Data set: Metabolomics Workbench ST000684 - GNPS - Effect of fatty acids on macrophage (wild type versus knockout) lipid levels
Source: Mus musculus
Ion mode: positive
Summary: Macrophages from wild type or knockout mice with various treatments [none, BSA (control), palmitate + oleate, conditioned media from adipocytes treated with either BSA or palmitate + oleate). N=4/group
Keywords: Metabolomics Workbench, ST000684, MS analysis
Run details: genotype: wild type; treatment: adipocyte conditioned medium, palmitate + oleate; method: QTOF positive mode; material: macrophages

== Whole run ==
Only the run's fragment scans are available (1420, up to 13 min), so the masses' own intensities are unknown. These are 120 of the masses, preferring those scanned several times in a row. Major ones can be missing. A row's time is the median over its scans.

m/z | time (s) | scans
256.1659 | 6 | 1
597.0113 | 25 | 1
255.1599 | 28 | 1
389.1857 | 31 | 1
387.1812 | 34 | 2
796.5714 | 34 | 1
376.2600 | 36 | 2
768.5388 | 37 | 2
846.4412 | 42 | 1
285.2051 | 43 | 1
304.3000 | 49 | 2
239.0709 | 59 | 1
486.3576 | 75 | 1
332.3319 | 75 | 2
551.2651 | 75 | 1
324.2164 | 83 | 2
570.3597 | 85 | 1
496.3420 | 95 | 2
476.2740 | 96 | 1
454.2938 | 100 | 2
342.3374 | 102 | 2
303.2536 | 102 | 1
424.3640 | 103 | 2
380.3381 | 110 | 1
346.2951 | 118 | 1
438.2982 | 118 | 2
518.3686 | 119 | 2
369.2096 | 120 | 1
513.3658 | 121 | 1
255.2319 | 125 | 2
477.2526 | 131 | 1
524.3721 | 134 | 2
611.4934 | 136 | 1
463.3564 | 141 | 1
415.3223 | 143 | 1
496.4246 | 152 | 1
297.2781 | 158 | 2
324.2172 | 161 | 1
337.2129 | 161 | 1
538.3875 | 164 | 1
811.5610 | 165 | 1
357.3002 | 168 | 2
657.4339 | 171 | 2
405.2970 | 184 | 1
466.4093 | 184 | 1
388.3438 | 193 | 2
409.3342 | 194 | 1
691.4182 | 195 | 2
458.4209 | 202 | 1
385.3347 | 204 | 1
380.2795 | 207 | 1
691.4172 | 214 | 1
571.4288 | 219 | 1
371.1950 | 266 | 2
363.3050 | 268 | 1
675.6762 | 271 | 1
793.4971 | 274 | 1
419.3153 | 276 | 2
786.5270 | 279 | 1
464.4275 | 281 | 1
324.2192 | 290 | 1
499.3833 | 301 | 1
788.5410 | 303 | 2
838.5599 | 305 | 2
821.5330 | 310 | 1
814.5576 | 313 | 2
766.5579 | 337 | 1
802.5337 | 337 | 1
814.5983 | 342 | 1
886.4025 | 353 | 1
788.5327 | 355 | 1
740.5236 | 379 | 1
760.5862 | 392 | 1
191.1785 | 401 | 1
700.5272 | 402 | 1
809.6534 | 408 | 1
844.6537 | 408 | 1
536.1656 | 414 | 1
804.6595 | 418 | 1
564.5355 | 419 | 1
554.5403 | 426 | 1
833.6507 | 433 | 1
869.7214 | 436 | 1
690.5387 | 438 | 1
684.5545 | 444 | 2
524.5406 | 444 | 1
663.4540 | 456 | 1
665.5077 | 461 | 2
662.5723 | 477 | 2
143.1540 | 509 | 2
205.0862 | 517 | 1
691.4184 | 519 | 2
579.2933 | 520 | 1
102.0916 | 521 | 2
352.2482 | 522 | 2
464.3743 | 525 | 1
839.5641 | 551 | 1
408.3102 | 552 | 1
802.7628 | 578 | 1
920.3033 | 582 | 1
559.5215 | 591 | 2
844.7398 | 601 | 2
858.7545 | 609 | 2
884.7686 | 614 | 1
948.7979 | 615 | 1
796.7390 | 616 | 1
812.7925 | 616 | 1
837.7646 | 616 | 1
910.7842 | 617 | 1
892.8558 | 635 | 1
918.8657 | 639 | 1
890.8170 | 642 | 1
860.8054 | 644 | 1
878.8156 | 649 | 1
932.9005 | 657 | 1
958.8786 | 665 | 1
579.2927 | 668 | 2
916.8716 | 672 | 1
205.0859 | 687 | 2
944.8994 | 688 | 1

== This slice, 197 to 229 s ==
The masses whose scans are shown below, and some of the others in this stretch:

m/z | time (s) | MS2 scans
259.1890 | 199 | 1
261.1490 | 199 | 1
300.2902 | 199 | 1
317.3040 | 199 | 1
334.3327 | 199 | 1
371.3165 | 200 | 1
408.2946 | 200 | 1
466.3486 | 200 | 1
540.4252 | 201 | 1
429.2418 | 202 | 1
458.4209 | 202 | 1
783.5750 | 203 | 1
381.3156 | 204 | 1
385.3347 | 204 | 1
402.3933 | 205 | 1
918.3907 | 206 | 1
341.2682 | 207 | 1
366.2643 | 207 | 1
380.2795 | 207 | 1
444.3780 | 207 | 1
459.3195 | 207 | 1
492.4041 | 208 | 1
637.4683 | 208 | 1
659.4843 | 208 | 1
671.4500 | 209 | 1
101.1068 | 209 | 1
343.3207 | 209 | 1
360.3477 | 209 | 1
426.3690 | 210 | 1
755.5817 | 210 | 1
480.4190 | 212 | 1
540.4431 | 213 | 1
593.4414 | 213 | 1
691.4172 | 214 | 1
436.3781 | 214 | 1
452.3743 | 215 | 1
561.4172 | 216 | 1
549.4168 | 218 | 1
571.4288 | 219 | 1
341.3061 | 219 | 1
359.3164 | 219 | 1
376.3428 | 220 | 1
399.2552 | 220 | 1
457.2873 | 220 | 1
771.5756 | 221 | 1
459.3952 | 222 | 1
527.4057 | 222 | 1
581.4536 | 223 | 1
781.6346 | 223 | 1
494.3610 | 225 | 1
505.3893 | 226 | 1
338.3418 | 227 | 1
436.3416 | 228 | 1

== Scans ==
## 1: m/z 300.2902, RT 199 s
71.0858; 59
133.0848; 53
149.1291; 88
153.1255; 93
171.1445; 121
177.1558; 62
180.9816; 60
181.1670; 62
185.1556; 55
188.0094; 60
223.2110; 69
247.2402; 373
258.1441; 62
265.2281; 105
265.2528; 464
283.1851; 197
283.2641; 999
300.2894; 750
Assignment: Tentatively the lipid FA 18:1 (C18H34O2, [M+NH4]+). A better scan would help confirm this. Estimated probability 0.66.
Peak assignments:
- m/z 300.2894 precursor
- m/z 283.2641 C18H35O2+ loss of NH3
- m/z 265.2528 C18H33O+ loss of H2O + NH3
- m/z 71.0858 C5H11+

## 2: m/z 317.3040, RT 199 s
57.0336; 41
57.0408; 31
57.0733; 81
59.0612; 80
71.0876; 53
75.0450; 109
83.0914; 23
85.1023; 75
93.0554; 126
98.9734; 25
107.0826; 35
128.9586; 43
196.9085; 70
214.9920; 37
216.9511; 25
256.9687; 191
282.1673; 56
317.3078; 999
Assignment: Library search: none. Formula: undetermined. Fragments with one fitting formula: 93.0554 C3H9O3+, 75.0450 C3H7O2+, 59.0612 C2H7N2+, 57.0336 C3H5O+.

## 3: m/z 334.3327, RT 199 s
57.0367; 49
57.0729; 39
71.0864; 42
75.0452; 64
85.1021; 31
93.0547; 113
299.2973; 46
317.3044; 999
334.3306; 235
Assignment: Tentatively the lipid MG O-16:0 (C19H40O3, [M+NH4]+). Estimated probability 0.68.
Peak assignments:
- m/z 334.3306 precursor
- m/z 317.3044 C19H41O3+ loss of NH3
- m/z 93.0547 C3H9O3+
- m/z 71.0864 C5H11+

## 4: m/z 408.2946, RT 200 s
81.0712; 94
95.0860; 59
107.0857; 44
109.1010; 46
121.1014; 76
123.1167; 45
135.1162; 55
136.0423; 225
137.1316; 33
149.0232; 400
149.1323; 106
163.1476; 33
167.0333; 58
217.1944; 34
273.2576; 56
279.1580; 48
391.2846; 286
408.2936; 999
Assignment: Likely formula C24H41NO2S ([M+H]+, ion C24H42NO2S+).

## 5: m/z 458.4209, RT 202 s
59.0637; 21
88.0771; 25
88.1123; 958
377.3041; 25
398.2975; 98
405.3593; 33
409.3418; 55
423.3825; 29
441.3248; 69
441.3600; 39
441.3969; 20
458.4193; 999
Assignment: Best ion formula, uncertain: C27H56NO4+. A better scan would help confirm this. Estimated probability 0.75.
Peak assignments:
- m/z 458.4193 precursor
- m/z 88.1123 C5H14N+

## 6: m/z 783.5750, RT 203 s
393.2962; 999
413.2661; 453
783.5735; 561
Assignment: Likely formula C46H80O8 ([M+Na]+, ion C46H80NaO8+). Estimated probability 0.83.
Peak assignments:
- m/z 783.5735 precursor
- m/z 393.2962 C22H42NaO4+

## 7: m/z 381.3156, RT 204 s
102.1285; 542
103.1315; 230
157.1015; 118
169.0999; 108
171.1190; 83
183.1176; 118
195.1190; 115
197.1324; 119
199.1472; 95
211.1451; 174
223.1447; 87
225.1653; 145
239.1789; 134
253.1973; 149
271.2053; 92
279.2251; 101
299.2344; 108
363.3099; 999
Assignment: Best ion formula, uncertain: C27H41O+. This ion alone may not settle the call.

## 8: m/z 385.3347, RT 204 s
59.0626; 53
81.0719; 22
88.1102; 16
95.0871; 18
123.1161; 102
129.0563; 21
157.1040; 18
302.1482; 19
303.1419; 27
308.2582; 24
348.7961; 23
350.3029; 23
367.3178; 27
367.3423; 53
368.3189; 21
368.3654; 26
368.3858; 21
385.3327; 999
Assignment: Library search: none. Formula: undetermined. Fragments with one fitting formula: 123.1161 C9H15+.

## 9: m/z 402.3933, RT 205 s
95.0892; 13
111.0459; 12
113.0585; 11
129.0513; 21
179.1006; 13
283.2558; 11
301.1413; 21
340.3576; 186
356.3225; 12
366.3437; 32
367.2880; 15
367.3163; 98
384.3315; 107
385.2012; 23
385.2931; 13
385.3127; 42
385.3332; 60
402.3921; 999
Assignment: Best ion formula, uncertain: C24H52NO3+.

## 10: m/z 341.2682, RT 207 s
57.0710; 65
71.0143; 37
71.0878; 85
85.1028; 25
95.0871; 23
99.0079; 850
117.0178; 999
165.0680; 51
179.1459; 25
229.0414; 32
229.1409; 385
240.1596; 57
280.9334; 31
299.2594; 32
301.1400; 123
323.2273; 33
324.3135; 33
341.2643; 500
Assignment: Likely formula C20H36O4 ([M+H]+, ion C20H37O4+). Estimated probability 0.90. Class: Fatty Acyls. A better scan would help confirm this.
Peak assignments:
- m/z 117.0178 C4H5O4+
- m/z 99.0079 C4H3O3+
Structure candidates for C20H36O4 [M+H]+, most likely first:
- 1-O-pentyl 4-O-undecyl (Z)-but-2-enedioate, CCCCCCCCCCCOC(=O)C=CC(=O)OCCCCC 11%
- Bis(2-ethylhexyl), CCCCC(CC)COC(=O)C=CC(=O)OCC(CC)CCCC 11%
- 4-hexadecoxy-4-oxobut-2-enoic acid, CCCCCCCCCCCCCCCCOC(=O)C=CC(=O)O 4%
- bis(2,4,4-trimethylpentyl) (E)-but-2-enedioate, CC(COC(=O)C=CC(=O)OCC(C)CC(C)(C)C)CC(C)(C)C 3%
- 2-Butenedioic acid (2Z)-, dioctyl ester, CCCCCCCCOC(=O)C=CC(=O)OCCCCCCCC 3%
- none of these 68%

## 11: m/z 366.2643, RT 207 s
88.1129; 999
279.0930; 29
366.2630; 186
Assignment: Best ion formula, uncertain: C21H36NO4+. Estimated probability 0.85.
Peak assignments:
- m/z 366.2630 precursor
- m/z 88.1129 C5H14N+

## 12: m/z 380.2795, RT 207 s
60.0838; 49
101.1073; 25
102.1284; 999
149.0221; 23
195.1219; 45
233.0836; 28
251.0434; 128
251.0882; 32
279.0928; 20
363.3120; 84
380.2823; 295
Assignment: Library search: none. Ranked ion formulas (unconfirmed): C22H38NO4+ 0.34. Fragments with one fitting formula: 102.1284 C6H16N+.

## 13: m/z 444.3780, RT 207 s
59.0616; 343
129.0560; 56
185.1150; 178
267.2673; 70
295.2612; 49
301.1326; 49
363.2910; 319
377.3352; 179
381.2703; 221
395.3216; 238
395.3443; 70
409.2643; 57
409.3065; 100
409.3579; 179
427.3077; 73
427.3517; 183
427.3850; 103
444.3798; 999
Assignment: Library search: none. Formula: undetermined. Mass differences fit NH3 to 427.3517.

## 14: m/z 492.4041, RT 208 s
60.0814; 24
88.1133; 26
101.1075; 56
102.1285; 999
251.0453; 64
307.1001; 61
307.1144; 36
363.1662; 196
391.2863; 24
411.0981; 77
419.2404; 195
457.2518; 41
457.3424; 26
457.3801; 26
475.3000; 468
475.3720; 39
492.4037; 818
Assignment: Best ion formula, uncertain: C28H55NNaO4+. This ion alone may not settle the call. Estimated probability 0.77.
Peak assignments:
- m/z 492.4037 precursor
- m/z 102.1285 C6H16N+

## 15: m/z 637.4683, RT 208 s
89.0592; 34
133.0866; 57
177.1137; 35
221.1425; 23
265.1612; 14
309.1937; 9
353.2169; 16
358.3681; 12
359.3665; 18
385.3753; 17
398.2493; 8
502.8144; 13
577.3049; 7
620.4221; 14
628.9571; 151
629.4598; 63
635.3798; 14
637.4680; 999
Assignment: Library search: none. Formula: undetermined. Fragments with one fitting formula: 133.0866 C6H13O3+, 89.0592 C4H9O2+. Commonly read as 133.0866 (polyethylene glycol unit), 89.0592 (polyethylene glycol unit), though other structures fit.

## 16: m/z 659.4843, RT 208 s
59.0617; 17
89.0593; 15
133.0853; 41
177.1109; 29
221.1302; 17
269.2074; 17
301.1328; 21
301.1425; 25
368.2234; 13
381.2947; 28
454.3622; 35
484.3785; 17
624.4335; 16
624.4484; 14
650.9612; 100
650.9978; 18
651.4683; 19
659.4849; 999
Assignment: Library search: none. Formula: undetermined. Mass differences fit H2O + NH3 to 624.4484. Fragments with one fitting formula: 89.0593 C4H9O2+. Commonly read as 89.0593 (polyethylene glycol unit), though other structures fit.

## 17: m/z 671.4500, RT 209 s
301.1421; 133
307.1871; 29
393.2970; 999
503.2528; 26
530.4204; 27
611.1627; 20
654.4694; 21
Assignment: Best ion formula, uncertain: C38H64NaO8+. Estimated probability 0.69.
Peak assignments:
- m/z 393.2970 C22H42NaO4+

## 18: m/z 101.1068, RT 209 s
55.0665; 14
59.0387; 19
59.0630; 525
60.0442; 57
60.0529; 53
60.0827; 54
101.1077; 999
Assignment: Likely formula C5H12N2 ([M+H]+, ion C5H13N2+).

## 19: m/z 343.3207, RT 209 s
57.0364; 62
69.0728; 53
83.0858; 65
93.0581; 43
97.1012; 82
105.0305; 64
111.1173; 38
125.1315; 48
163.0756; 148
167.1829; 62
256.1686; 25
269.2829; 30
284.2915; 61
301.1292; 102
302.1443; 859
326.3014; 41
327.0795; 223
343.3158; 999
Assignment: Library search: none. Formula: undetermined. Fragments with one fitting formula: 125.1315 C9H17+, 97.1012 C7H13+, 83.0858 C6H11+.

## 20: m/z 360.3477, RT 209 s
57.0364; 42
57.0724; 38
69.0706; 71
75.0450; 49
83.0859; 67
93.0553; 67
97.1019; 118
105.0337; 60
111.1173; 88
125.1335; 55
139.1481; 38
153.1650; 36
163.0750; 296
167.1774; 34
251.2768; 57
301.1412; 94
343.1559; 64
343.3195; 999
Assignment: Tentatively the lipid MG O-18:1 (C21H42O3, [M+NH4]+). Estimated probability 0.66.
Peak assignments:
- m/z 343.3195 C21H43O3+ loss of NH3
- m/z 111.1173 C8H15+
- m/z 97.1019 C7H13+
- m/z 93.0553 C3H9O3+
- m/z 83.0859 C6H11+
- m/z 69.0706 C5H9+

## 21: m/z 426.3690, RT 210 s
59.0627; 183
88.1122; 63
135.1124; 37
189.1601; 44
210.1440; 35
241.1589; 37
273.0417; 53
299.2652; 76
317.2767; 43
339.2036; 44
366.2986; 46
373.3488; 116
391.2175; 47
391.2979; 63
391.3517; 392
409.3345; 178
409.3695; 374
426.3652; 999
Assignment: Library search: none. Formula: undetermined. Fragments with one fitting formula: 135.1124 C5H15N2O2+, 88.1122 C5H14N+.

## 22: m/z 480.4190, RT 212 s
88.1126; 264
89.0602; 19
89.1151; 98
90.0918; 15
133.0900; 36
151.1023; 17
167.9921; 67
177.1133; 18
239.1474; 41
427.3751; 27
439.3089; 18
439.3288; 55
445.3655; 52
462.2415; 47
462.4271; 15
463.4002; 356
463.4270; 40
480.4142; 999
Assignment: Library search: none. Formula: undetermined. Fragments with one fitting formula: 89.0602 C4H9O2+, 88.1126 C5H14N+.

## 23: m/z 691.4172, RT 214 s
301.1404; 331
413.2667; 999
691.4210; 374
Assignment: Best ion formula, uncertain: C40H60NaO8+. Estimated probability 0.90.
Peak assignments:
- m/z 691.4210 precursor
- m/z 301.1404 C16H22NaO4+

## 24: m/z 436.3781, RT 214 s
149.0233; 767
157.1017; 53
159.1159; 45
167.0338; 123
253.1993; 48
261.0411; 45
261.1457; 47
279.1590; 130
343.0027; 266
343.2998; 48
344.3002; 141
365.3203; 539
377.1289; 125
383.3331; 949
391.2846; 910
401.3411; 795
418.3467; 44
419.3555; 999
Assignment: Likely formula C27H46O3 ([M+NH4]+, ion C27H50NO3+).

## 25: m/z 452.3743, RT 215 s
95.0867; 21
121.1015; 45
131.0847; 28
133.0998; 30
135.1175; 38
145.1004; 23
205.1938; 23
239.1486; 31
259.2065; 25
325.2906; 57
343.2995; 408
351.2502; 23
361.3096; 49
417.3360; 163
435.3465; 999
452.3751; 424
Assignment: Ion formula C27H50NO4+; adduct and structure open. Estimated probability 0.99. Class: Glycerolipids.
Peak assignments:
- m/z 452.3751 precursor
- m/z 435.3465 C27H47O4+ loss of NH3
- m/z 417.3360 C27H45O3+ loss of H2O + NH3
- m/z 361.3096 C24H41O2+ loss of C3H9NO2
- m/z 343.2995 C24H39O+
- m/z 325.2906 C24H37+
- m/z 121.1015 C9H13+

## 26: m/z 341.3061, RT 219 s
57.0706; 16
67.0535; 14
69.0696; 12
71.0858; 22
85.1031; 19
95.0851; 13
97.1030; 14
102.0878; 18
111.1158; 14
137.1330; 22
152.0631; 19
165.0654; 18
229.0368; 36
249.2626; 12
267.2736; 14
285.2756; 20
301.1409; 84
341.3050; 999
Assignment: Best ion formula, uncertain: C21H41O3+.

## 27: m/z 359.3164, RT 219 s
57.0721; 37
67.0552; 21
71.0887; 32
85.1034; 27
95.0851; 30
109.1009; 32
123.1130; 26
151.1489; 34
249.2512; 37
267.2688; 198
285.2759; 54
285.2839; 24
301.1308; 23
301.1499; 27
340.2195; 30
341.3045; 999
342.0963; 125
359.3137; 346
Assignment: Tentatively the lipid MG 18:0 (C21H42O4, [M+H]+). A better scan would help confirm this. Estimated probability 0.67.
Peak assignments:
- m/z 359.3137 precursor
- m/z 341.3045 C21H41O3+ loss of H2O
- m/z 267.2688 C18H35O+ loss of C3H8O3

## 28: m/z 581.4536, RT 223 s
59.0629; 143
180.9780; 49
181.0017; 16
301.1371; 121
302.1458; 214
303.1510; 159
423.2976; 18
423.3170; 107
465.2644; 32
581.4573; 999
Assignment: Best ion formula, uncertain: C36H62NaO4+. This ion alone may not settle the call.

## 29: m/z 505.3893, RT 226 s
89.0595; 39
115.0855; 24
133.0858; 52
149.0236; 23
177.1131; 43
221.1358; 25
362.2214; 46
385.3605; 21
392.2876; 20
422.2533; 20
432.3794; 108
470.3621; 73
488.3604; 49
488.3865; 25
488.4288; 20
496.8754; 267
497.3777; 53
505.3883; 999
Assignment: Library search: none. Formula: undetermined. Mass differences fit NH3 to 488.3604. Fragments with one fitting formula: 89.0595 C4H9O2+.

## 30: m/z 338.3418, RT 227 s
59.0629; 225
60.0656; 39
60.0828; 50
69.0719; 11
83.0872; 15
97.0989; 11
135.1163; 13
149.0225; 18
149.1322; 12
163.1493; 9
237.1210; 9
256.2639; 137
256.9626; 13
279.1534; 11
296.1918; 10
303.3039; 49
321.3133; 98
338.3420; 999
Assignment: Ion formula C22H44NO+; adduct and structure open.

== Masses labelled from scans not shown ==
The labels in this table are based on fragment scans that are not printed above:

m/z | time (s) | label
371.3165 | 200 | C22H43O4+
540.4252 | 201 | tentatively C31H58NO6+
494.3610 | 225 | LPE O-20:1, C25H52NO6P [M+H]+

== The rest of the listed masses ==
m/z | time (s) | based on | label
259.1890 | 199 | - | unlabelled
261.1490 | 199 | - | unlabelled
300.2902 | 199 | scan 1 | tentatively FA 18:1, C18H34O2 [M+NH4]+
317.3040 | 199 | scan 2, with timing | probably [M+H]+ of the molecule that gives 334.3327 (tentatively MG O-16:0)
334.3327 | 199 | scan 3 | tentatively MG O-16:0, C19H40O3 [M+NH4]+
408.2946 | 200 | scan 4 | probably C24H41NO2S [M+H]+
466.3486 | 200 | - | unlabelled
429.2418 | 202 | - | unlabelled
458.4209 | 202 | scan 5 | tentatively C27H56NO4+
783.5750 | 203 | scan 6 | probably C46H80O8 [M+Na]+
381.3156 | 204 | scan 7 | tentatively C27H41O+
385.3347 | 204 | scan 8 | unlabelled
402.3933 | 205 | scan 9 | tentatively C24H52NO3+
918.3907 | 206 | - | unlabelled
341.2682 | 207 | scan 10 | probably C20H36O4 [M+H]+
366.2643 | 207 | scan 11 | tentatively C21H36NO4+
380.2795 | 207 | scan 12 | unlabelled
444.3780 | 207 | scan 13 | unlabelled
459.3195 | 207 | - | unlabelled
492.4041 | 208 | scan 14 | tentatively C28H55NNaO4+
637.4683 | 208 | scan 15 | unlabelled
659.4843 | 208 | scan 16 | unlabelled
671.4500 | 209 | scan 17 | tentatively C38H64NaO8+
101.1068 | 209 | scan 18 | probably C5H12N2 [M+H]+
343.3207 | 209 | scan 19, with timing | probably [M+H]+ of the molecule that gives 360.3477 (tentatively MG O-18:1)
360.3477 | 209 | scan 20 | tentatively MG O-18:1, C21H42O3 [M+NH4]+
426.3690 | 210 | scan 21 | unlabelled
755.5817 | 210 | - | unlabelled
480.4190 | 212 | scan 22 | unlabelled
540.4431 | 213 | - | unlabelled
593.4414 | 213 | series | likely an ethoxylated polymer, one of a series 44.026 Da apart in neutral mass
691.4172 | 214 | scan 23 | tentatively C40H60NaO8+
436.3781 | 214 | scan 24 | probably C27H46O3 [M+NH4]+
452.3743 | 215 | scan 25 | C27H50NO4+
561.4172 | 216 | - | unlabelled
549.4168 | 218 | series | likely an ethoxylated polymer, one of a series 44.026 Da apart in neutral mass
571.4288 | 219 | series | likely an ethoxylated polymer, one of a series 44.026 Da apart in neutral mass
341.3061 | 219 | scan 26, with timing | probably [M+H-H2O]+ of the molecule that gives 359.3164 (tentatively MG 18:0)
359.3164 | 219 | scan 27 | tentatively MG 18:0, C21H42O4 [M+H]+
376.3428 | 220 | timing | probably [M+NH4]+ of the molecule that gives 359.3164 (tentatively MG 18:0)
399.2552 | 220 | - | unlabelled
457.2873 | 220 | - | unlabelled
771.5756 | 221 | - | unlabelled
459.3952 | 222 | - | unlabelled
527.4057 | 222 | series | likely an ethoxylated polymer, one of a series 44.026 Da apart in neutral mass
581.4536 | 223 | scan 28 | tentatively C36H62NaO4+
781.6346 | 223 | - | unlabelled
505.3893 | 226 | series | likely an ethoxylated polymer, one of a series 44.026 Da apart in neutral mass
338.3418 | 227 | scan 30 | probably C22H44NO+
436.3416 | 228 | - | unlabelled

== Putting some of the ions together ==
- At 199 s, 2 masses probably come from one molecule, tentatively MG O-16:0 (C19H40O3): 334.3327 [M+NH4]+ and 317.3040 [M+H]+.
- At 209 s, 2 masses probably come from one molecule, tentatively MG O-18:1 (C21H42O3): 360.3477 [M+NH4]+ and 343.3207 [M+H]+.
- At 219 s, 3 masses probably come from one molecule, tentatively MG 18:0 (C21H42O4): 359.3164 [M+H]+, 376.3428 [M+NH4]+ and 341.3061 [M+H-H2O]+.